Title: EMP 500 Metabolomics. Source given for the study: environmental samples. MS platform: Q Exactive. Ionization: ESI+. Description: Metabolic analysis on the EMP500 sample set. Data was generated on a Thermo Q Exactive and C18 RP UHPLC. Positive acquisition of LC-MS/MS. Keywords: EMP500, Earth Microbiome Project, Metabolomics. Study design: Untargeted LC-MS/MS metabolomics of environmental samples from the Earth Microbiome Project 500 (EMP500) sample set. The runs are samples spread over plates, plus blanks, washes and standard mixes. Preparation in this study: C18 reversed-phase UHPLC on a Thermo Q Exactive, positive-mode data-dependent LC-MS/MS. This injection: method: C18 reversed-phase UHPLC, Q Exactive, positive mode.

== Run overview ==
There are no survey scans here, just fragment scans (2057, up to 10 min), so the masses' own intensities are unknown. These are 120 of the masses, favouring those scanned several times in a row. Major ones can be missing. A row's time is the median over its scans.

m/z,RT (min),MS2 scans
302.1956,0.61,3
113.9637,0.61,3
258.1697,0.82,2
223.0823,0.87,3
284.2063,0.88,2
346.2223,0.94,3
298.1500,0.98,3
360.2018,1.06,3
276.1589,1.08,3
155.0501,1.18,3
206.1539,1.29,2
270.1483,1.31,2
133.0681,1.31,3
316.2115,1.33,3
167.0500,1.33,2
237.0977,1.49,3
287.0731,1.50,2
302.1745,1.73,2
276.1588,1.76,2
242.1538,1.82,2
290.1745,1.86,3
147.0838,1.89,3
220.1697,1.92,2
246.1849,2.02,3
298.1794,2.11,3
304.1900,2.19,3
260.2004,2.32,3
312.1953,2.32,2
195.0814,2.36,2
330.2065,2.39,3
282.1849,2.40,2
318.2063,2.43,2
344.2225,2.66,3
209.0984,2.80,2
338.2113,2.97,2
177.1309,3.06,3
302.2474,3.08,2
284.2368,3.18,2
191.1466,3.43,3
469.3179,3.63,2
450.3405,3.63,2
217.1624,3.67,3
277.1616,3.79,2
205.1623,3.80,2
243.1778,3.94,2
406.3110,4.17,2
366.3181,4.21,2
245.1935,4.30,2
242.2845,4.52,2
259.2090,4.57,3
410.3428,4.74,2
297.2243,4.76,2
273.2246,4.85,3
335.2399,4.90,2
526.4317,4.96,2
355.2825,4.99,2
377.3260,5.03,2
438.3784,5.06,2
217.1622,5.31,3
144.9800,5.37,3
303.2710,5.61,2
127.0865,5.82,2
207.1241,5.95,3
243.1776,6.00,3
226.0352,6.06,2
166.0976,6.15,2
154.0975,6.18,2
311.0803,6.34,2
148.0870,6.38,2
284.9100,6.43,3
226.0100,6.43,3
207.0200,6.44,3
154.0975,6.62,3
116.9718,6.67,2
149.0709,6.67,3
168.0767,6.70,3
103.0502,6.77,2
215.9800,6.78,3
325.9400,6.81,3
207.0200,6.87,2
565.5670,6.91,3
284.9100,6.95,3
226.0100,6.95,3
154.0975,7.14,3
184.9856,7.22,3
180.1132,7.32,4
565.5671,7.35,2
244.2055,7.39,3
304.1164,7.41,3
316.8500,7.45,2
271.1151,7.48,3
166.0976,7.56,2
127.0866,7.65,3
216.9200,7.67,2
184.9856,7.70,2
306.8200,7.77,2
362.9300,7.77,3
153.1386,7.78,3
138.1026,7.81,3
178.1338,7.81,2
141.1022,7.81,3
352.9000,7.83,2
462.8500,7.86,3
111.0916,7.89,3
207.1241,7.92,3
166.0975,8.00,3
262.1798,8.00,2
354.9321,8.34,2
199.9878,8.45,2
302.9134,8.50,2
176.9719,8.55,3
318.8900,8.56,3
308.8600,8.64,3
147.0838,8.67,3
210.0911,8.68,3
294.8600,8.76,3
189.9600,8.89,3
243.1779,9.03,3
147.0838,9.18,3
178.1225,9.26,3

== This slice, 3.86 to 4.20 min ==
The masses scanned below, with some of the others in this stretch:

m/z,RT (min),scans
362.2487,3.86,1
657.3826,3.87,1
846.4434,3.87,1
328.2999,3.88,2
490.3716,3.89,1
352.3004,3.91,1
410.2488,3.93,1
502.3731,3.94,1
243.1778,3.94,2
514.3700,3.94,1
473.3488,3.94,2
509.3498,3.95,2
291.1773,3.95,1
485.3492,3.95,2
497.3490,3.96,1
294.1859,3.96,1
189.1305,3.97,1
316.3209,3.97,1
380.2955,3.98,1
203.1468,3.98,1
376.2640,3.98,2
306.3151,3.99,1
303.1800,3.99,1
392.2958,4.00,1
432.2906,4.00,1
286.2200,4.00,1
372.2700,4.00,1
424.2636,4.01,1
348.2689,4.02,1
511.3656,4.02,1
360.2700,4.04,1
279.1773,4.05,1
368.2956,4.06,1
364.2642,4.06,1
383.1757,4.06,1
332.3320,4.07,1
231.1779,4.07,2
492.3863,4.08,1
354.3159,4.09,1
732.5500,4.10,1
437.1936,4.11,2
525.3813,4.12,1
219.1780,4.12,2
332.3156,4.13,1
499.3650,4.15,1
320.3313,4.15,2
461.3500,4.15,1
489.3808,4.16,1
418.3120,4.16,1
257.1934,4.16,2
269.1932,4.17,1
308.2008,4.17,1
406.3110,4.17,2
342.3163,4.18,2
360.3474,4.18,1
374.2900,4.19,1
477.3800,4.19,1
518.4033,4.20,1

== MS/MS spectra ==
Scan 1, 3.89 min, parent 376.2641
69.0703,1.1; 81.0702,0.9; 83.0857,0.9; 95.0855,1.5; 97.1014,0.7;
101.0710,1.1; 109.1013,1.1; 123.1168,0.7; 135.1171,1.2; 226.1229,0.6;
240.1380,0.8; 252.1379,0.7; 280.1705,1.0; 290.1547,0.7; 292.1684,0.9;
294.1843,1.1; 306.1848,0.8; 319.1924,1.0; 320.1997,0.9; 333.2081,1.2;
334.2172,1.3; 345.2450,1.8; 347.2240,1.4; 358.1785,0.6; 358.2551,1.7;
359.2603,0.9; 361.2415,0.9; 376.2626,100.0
Fragment formulas: 358.2551 C26H32N+, 334.2172 C23H28NO+, 95.0855 C7H11+. Formula only (level 4): C26H33NO, [M+H]+.

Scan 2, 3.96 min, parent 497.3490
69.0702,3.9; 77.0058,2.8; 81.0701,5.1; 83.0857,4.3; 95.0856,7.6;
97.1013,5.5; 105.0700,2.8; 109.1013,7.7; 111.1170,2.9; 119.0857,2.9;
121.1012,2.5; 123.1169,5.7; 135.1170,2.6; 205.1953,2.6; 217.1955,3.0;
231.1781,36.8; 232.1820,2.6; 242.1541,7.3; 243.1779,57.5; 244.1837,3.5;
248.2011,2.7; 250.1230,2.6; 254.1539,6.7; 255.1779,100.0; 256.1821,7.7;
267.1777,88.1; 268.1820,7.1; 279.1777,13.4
By mass alone: 123.1169 C9H15+, 109.1013 C8H13+, 97.1013 C7H13+, 95.0856 C7H11+, 81.0701 C6H9+.

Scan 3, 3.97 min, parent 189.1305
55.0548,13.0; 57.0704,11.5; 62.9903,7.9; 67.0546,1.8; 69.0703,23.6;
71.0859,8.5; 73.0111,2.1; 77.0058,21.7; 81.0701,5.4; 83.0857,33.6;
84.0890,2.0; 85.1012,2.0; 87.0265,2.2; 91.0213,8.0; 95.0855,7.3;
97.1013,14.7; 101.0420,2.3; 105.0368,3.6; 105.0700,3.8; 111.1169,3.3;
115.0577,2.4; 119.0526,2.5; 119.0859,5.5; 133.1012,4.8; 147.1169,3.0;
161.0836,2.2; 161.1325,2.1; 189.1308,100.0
C10H21OS+; most likely C10H20OS as [M+H]+. No structure assigned. Confidence 0.89.

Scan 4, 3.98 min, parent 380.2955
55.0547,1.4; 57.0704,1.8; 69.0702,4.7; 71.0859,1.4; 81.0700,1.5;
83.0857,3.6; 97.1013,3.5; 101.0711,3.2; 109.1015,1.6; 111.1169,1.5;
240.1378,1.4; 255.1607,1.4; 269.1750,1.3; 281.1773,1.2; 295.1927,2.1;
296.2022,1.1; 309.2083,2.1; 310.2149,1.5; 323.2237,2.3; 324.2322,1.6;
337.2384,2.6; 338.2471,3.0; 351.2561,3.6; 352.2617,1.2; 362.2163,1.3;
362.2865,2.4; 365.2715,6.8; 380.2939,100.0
Level 4: C26H37NO | [M+H]+.

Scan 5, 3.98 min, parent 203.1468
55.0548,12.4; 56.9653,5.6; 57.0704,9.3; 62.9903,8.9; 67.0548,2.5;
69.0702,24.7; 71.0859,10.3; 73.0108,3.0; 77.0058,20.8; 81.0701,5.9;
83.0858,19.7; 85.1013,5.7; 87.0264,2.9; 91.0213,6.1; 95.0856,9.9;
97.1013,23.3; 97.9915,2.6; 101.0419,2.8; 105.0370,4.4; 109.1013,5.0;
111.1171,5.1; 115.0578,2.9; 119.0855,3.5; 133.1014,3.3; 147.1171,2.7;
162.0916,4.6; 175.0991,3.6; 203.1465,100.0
C11H23OS+; most likely C11H22OS as [M+H]+. No structure assigned. Confidence 0.74.

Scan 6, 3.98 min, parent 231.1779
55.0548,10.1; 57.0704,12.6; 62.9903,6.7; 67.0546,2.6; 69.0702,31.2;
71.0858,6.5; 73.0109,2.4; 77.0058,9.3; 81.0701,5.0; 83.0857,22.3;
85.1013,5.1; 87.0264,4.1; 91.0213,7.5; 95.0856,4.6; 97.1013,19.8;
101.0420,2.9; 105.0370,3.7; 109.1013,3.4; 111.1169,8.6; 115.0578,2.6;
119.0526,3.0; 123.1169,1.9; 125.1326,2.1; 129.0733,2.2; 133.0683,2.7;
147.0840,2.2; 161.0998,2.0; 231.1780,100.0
Fragments: 97.1013 C7H13+, 83.0857 C6H11+, 69.0702 C5H9+. C13H27OS+; most likely C13H26OS as [M+H]+. No structure assigned. Confidence 0.76.
Candidates for C13H26OS [M+H]+, with the chance of each:
1-sulfinyltridecane, CCCCCCCCCCCCC=S=O (0.11)
something else (0.89)

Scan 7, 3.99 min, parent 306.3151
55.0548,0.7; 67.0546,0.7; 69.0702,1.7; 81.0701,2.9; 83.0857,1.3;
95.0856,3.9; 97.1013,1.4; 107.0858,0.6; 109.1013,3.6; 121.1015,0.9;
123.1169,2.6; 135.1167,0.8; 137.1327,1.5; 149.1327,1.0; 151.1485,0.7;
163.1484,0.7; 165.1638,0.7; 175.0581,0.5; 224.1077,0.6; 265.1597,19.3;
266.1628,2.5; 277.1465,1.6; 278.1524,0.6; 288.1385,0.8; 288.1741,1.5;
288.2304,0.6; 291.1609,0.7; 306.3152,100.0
By mass alone: 123.1169 C9H15+, 109.1013 C8H13+, 95.0856 C7H11+, 81.0701 C6H9+, 69.0702 C5H9+.

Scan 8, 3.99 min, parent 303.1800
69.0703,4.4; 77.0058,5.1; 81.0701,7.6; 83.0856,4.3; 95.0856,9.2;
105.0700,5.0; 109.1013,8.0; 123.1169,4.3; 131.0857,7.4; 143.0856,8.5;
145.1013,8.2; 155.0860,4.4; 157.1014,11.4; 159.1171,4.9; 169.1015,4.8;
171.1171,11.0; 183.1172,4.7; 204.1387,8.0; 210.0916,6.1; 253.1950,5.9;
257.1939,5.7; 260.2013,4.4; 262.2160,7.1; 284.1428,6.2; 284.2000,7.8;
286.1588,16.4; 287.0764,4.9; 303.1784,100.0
Neutral losses: C6H12O6 to 123.1169. By mass alone: 159.1171 C12H15+, 157.1014 C12H13+, 109.1013 C8H13+, 95.0856 C7H11+, 81.0701 C6H9+.

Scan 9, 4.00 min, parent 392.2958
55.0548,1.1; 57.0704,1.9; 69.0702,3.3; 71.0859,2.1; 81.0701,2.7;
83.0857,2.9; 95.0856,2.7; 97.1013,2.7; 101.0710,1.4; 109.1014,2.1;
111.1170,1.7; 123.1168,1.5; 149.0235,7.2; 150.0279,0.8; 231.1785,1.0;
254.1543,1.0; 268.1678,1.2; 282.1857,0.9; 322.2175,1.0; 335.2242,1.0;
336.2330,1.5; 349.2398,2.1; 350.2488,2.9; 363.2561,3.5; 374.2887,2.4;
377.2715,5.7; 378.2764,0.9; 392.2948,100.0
Neutral losses: C3H6 to 350.2488, C4H8 to 336.2330. By mass alone: 97.1013 C7H13+, 95.0856 C7H11+, 83.0857 C6H11+, 81.0701 C6H9+, 69.0702 C5H9+.

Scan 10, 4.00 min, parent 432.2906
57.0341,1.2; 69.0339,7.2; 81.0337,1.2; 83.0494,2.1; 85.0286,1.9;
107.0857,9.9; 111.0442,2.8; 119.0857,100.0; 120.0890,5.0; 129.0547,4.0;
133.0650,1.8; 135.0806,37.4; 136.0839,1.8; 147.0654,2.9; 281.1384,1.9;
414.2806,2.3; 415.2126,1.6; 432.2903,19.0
By mass alone: 119.0857 C9H11+, 107.0857 C8H11+, 69.0339 C4H5O+.

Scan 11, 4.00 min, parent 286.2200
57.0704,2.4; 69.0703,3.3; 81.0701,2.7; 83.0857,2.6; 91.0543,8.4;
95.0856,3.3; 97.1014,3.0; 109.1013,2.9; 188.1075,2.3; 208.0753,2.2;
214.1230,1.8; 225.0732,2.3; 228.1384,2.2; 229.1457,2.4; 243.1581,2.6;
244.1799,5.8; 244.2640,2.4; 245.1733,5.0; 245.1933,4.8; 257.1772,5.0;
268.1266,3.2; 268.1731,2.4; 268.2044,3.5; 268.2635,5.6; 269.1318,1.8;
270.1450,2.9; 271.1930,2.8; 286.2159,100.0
By mass alone: 109.1013 C8H13+, 97.1014 C7H13+, 95.0856 C7H11+, 81.0701 C6H9+, 69.0703 C5H9+.

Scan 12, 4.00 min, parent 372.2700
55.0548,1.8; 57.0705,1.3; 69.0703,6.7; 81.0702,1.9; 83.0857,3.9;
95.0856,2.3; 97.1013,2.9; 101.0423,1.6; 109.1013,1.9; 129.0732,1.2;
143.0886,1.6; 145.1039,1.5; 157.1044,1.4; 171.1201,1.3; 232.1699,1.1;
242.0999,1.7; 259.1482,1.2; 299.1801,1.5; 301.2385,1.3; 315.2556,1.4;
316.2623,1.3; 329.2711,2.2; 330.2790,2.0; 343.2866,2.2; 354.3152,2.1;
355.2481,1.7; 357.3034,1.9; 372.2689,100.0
Fragments: 83.0857 C6H11+, 69.0703 C5H9+. Tentative composition C22H39NNaS+. Confidence 0.53.

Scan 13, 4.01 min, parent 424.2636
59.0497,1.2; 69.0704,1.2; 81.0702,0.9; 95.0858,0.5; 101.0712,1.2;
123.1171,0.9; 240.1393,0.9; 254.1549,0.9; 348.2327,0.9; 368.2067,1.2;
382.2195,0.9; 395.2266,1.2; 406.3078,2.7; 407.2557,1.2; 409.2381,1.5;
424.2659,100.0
By mass alone: 123.1171 C9H15+, 101.0712 C4H9N2O+, 81.0702 C6H9+, 69.0704 C5H9+, 59.0497 C3H7O+.

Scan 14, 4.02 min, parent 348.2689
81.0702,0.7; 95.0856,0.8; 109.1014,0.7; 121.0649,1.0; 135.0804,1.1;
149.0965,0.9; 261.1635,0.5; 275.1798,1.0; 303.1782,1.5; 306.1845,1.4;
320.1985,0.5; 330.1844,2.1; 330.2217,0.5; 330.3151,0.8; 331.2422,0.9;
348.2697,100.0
Neutral losses: NH3 to 331.2422. By mass alone: 109.1014 C8H13+, 95.0856 C7H11+, 81.0702 C6H9+.

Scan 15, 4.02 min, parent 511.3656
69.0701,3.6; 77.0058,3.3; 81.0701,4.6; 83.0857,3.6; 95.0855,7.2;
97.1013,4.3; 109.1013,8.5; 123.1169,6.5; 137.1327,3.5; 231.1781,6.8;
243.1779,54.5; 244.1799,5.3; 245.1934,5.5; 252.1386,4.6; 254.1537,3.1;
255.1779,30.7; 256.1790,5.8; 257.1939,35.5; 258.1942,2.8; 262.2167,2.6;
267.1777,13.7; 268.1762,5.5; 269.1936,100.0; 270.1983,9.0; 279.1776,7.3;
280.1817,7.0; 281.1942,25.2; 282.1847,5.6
By mass alone: 123.1169 C9H15+, 109.1013 C8H13+, 95.0855 C7H11+.

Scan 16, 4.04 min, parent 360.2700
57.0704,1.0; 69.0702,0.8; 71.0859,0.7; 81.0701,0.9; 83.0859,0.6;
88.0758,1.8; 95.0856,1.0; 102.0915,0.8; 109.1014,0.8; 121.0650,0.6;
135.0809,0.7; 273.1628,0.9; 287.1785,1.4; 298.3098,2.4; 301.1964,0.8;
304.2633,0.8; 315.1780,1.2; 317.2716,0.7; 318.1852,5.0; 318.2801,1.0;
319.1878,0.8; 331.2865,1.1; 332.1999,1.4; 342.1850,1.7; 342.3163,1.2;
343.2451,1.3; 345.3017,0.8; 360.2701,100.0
Neutral losses: NH3 to 343.2451, C3H9N to 301.1964. By mass alone: 95.0856 C7H11+, 88.0758 C4H10NO+, 81.0701 C6H9+, 69.0702 C5H9+, 57.0704 C4H9+.

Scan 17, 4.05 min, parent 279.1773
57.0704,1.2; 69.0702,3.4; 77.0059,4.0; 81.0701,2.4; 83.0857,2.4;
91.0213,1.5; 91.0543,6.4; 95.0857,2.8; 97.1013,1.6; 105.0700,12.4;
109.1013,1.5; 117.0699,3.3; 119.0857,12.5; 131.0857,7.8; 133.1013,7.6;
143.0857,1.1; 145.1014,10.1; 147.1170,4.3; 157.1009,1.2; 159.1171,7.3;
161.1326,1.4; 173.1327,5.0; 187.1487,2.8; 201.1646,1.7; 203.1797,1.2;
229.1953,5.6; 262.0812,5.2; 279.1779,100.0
By mass alone: 145.1014 C11H13+, 133.1013 C10H13+, 131.0857 C10H11+, 119.0857 C9H11+, 105.0700 C8H9+. Candidate ion formulas, none certain: C17H27OS+, score 0.31.

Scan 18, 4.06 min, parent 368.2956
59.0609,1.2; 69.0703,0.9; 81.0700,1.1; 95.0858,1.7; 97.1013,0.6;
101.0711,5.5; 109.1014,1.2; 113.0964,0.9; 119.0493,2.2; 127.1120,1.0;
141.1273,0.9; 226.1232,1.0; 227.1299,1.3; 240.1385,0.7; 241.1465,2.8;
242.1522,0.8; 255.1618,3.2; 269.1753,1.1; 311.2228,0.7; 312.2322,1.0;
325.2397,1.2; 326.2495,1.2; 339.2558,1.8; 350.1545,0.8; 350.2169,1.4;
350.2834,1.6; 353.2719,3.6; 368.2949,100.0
Neutral losses: C3H6 to 326.2495, C4H8 to 312.2322. Fragment formulas: 350.2834 C25H36N+, 326.2495 C22H32NO+, 119.0493 C8H7O+, 109.1014 C8H13+, 95.0858 C7H11+, 81.0700 C6H9+. Tentative composition C25H38NO+. Confidence 0.53.

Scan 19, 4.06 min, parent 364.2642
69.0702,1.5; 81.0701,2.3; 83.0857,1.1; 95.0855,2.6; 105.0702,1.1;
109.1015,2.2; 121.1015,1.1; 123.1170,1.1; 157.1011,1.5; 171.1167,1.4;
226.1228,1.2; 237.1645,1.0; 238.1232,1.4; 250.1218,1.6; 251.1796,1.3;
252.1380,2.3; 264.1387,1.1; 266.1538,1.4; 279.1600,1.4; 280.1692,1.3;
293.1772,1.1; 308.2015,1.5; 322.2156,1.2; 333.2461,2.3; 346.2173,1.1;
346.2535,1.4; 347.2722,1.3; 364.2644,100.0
Fragments: 95.0855 C7H11+, 81.0701 C6H9+. Tentative composition C25H34NO+. Confidence 0.57.

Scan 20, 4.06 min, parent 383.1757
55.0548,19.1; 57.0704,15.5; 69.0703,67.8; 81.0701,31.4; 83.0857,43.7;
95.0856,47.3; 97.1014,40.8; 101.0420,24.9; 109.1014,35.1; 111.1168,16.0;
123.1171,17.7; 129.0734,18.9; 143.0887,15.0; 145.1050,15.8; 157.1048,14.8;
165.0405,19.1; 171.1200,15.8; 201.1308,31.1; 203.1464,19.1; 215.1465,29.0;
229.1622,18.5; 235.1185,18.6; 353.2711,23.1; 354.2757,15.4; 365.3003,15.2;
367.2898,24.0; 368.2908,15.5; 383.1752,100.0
By mass alone: 109.1014 C8H13+, 97.1014 C7H13+, 95.0856 C7H11+, 83.0857 C6H11+, 69.0703 C5H9+.

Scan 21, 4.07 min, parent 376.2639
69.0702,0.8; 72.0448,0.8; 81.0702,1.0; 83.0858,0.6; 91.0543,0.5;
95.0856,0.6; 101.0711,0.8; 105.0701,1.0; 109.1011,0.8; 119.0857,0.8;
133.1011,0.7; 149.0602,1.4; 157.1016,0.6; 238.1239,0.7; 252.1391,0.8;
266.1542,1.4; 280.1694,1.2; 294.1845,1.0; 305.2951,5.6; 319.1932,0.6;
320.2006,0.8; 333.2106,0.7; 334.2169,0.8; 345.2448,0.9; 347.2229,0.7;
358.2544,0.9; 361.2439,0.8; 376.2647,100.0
Neutral losses: H2O to 358.2544, C3H6 to 334.2169, C4H8 to 320.2006. By mass alone: 119.0857 C9H11+, 109.1011 C8H13+, 105.0701 C8H9+, 81.0702 C6H9+, 69.0702 C5H9+.

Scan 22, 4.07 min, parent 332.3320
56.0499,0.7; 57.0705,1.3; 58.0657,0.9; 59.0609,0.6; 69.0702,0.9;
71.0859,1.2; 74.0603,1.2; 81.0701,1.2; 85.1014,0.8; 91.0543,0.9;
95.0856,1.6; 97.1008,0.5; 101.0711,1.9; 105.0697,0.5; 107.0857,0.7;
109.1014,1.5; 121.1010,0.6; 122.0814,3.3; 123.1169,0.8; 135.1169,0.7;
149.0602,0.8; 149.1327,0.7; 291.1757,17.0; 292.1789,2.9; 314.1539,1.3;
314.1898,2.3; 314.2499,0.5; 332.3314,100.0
Ion formula C23H42N+; adduct and structure open. A better scan would help confirm this.

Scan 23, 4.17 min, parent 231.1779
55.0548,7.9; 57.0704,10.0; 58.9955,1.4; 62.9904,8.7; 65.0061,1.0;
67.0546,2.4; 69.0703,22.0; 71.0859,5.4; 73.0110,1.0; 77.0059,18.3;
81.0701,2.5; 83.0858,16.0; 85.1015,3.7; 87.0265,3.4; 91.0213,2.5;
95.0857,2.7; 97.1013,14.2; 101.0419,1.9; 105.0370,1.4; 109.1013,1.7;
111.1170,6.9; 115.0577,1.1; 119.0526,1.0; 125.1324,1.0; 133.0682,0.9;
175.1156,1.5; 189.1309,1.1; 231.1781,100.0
Fragments: 83.0858 C6H11+, 77.0059 C2H5OS+, 69.0703 C5H9+. C13H27OS+; most likely C13H26OS as [M+H]+. No structure assigned. Confidence 0.76.
Candidates for C13H26OS [M+H]+, with the chance of each:
1-sulfinyltridecane, CCCCCCCCCCCCC=S=O (0.11)
something else (0.89)

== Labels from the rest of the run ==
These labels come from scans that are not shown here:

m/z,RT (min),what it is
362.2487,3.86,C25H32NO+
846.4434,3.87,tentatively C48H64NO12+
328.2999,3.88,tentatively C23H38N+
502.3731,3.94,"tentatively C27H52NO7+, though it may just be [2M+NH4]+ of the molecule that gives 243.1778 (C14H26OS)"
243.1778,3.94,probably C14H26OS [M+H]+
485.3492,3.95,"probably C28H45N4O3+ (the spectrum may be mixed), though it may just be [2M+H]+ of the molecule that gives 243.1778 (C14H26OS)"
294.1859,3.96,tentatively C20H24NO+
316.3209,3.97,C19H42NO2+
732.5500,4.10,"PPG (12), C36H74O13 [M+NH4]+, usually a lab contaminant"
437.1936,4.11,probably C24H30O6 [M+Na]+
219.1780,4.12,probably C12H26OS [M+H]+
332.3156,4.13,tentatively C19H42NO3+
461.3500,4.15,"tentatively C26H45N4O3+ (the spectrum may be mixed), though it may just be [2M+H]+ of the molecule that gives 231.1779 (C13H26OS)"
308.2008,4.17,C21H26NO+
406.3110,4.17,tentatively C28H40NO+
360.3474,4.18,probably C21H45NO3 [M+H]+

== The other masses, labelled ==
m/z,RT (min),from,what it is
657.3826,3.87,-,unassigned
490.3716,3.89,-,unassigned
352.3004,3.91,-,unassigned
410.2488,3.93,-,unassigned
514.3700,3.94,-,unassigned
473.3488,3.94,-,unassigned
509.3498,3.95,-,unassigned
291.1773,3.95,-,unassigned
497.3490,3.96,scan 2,unassigned
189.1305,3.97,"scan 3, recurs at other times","probably C10H20OS [M+H]+ (perhaps background, or a peak's tail)"
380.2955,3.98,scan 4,probably C26H37NO [M+H]+
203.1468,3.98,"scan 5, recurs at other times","probably C11H22OS [M+H]+ (perhaps background, or a peak's tail)"
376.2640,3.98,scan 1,probably C26H33NO [M+H]+
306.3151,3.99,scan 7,unassigned
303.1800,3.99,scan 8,unassigned
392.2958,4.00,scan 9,unassigned
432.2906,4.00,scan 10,unassigned
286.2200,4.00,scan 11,unassigned
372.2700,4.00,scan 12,tentatively C22H39NNaS+
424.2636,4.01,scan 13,unassigned
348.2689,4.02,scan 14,unassigned
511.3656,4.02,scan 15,unassigned
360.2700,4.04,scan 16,unassigned
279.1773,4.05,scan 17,unassigned
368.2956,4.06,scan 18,tentatively C25H38NO+
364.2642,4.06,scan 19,tentatively C25H34NO+
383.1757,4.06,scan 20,unassigned
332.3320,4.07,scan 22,probably C23H42N+
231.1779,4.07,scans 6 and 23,probably C13H26OS [M+H]+
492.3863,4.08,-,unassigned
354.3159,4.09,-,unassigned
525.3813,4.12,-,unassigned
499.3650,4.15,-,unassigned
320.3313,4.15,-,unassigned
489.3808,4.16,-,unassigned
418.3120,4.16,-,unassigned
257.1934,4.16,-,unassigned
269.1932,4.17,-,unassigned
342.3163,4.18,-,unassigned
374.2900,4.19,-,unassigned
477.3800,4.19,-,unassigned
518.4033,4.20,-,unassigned